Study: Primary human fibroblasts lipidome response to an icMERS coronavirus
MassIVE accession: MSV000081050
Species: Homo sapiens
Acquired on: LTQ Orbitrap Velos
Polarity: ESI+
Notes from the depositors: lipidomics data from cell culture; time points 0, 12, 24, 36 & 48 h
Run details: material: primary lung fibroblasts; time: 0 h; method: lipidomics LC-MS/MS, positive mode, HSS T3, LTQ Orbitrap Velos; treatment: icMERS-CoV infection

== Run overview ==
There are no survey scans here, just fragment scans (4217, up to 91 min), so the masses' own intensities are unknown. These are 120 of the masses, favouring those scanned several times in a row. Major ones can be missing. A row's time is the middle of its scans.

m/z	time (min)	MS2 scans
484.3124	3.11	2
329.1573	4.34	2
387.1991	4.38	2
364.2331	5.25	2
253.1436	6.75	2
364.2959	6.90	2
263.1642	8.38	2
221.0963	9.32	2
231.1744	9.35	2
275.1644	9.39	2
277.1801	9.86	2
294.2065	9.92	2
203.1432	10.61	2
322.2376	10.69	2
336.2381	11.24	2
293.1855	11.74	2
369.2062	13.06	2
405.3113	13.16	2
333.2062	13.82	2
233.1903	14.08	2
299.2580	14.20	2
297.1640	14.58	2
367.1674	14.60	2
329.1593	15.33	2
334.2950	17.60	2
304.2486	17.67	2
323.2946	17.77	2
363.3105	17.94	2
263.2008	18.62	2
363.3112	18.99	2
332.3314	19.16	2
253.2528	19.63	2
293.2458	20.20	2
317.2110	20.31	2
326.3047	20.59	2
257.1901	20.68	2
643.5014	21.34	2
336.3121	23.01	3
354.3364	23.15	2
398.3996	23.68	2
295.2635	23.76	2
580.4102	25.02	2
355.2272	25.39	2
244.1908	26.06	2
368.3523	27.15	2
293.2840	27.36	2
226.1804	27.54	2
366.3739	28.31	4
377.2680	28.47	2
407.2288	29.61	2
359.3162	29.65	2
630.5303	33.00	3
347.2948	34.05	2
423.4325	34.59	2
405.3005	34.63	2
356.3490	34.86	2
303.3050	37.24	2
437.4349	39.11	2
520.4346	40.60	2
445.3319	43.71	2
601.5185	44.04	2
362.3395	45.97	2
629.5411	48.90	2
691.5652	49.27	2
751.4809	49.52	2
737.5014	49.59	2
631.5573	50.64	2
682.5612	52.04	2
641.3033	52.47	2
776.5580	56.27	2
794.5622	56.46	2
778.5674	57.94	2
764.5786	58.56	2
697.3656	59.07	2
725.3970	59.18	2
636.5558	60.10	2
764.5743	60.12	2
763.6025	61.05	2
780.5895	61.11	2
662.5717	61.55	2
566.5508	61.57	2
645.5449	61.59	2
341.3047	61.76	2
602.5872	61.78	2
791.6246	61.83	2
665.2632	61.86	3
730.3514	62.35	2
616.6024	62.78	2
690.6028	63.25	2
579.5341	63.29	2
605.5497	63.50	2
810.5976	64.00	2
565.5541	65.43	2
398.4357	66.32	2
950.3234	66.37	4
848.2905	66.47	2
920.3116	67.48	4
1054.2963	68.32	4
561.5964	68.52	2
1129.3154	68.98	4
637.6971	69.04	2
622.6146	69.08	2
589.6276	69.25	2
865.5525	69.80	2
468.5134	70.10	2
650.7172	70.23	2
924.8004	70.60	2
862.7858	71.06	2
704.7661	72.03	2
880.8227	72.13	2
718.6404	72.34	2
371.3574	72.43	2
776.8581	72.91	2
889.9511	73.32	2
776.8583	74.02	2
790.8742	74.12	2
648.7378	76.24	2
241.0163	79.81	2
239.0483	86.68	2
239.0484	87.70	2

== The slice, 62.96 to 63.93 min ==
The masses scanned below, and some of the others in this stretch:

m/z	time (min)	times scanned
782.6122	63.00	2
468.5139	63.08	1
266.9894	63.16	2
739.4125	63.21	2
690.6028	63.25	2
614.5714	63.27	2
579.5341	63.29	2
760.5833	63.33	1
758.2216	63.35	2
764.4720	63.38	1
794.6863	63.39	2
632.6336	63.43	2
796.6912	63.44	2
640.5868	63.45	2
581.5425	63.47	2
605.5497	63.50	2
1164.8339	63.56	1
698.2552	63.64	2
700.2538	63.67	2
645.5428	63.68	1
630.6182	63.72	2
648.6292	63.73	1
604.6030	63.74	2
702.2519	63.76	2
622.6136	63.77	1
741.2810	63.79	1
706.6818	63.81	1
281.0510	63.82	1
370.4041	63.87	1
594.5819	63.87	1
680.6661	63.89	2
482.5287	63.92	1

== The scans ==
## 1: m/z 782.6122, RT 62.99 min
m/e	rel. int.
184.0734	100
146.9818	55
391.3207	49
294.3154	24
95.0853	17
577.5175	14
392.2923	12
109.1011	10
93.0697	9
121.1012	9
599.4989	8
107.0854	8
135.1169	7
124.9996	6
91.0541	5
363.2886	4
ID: Low-mass fragments fit 135.1169 C10H15+, 121.1012 C9H13+, 109.1011 C8H13+, 107.0854 C8H11+, 95.0853 C7H11+, 93.0697 C7H9+.

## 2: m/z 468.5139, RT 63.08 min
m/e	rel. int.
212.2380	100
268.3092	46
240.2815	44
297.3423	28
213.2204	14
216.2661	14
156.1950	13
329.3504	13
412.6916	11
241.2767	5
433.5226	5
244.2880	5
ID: Ion formula probably C31H66NO+. Confidence 0.80.
Peaks:
- m/z 213.2204 C14H29O+
- m/z 212.2380 C14H30N+

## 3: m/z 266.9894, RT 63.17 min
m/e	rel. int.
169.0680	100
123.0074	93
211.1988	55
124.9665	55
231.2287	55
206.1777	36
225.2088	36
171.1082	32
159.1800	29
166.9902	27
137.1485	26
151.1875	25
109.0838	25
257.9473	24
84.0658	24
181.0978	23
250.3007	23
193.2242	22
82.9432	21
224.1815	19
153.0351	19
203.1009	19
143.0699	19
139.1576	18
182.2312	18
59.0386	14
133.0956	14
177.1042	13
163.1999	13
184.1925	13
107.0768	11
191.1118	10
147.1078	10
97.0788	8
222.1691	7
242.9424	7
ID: Reads as inorganic or metal-containing ion. A better scan would help confirm this. Confidence 0.78.

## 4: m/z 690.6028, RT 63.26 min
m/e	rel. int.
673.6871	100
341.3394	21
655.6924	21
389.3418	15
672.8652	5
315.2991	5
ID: Ion formula probably C43H80NO5+. Much of the strong signal is not assigned to this ion.

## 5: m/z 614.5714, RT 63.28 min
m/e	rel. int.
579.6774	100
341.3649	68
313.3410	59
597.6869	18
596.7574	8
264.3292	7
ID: Ion formula C37H76NO5+; adduct and structure open. A better scan would help confirm this. Much of the strong signal is not assigned to this ion.

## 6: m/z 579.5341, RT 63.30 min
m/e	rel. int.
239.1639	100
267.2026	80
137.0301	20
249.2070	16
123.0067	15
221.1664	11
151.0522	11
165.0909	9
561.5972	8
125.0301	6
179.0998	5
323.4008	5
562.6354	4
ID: Ion formula C37H71O4+; adduct and structure open. A better scan would help confirm this.

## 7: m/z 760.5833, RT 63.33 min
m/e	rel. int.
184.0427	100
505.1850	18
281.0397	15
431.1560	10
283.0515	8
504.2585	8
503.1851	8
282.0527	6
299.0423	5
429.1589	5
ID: Ion formula probably C42H83NO8P+. Confidence 0.61.

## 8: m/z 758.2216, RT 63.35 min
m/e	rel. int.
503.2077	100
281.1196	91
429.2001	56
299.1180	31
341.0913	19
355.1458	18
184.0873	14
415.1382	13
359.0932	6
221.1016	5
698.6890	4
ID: Reads as siloxane background ion. A better scan would help confirm this. Confidence 0.93.

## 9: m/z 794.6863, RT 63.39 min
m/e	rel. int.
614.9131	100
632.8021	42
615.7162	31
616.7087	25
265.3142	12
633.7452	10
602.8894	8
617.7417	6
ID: Ion formula C48H92NO7+; adduct and structure open. A better scan would help confirm this. Much of the strong signal is not assigned to this ion.

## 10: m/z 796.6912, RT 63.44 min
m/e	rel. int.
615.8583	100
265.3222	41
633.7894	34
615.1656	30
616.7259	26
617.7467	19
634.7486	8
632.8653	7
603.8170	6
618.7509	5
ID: Ion formula probably C48H92NO7+. The selected precursor is its M+2 isotope peak.

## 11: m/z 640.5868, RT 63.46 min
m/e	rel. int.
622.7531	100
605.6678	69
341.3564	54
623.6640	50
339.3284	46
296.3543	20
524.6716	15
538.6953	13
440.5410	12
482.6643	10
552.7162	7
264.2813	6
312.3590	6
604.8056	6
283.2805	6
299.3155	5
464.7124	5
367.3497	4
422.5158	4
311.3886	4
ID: Ion formula probably C39H78NO5+. Much of the strong signal is not assigned to this ion.

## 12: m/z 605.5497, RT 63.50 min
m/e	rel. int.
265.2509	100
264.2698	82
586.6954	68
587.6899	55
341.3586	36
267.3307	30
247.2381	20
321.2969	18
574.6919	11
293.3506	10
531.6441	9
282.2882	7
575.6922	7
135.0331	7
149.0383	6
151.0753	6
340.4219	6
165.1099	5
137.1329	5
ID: Ion formula probably C39H73O4+. Much of the strong signal is not assigned to this ion.

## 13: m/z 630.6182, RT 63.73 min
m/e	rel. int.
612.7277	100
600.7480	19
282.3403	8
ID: Ion formula C42H80NO2+; adduct and structure open. A better scan would help confirm this. Much of the strong signal is not assigned to this ion.

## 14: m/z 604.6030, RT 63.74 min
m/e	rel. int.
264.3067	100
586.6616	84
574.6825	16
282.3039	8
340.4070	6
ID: Ion formula C40H78NO2+; adduct and structure open. A better scan would help confirm this. Much of the strong signal is not assigned to this ion.

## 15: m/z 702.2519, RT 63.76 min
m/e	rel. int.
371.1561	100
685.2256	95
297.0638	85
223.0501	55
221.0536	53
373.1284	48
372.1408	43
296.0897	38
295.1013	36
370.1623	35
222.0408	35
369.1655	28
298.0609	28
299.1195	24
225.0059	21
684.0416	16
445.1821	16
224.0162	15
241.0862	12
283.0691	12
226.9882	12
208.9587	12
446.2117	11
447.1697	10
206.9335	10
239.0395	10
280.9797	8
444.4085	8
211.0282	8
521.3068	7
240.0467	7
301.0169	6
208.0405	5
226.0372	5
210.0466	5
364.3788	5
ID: Precursor loses NH3 to 685.2256.

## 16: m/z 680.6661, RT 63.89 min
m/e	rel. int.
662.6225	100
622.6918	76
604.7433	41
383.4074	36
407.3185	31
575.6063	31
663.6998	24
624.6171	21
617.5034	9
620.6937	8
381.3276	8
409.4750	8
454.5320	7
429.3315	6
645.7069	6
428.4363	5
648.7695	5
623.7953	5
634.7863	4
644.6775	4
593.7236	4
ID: Reads as inorganic or metal-containing ion. Confidence 0.65.

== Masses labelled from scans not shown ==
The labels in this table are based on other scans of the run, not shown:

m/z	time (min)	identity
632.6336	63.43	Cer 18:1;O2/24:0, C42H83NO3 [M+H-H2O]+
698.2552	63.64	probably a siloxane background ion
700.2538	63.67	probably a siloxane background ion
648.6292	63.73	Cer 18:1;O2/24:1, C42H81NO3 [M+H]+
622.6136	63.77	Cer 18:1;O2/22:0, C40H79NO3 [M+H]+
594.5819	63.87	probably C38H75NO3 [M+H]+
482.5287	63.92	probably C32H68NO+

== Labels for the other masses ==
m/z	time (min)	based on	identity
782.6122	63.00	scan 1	unlabelled
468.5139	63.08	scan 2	tentatively C31H66NO+
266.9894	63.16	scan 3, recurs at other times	probably an inorganic or metal-containing ion (perhaps background, or a peak's tail)
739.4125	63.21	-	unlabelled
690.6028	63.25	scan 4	tentatively C43H80NO5+ (the spectrum may be mixed)
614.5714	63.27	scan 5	probably C37H76NO5+ (the spectrum may be mixed)
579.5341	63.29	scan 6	probably C37H71O4+
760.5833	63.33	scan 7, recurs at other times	tentatively C42H83NO8P+ (perhaps background, or a peak's tail)
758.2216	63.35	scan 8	probably a siloxane background ion
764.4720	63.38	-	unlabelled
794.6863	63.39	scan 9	probably C48H92NO7+ (the spectrum may be mixed)
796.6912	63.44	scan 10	perhaps an isotope peak of C48H92NO7+
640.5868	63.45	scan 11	tentatively C39H78NO5+ (the spectrum may be mixed)
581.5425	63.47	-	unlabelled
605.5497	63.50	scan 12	tentatively C39H73O4+ (the spectrum may be mixed)
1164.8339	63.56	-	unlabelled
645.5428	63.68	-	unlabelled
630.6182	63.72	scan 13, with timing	probably [M+H-H2O]+ of the molecule that gives 648.6292 (Cer 18:1;O2/24:1)
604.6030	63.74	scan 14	probably C40H78NO2+ (the spectrum may be mixed)
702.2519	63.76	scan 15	unlabelled
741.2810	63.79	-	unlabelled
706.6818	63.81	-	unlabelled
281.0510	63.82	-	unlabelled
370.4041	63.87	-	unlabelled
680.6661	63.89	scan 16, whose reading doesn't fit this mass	unlabelled

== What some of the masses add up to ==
- At 63.73 min, 2 masses probably come from one molecule, Cer 18:1;O2/24:1 (C42H81NO3): 648.6292 [M+H]+ and 630.6182 [M+H-H2O]+.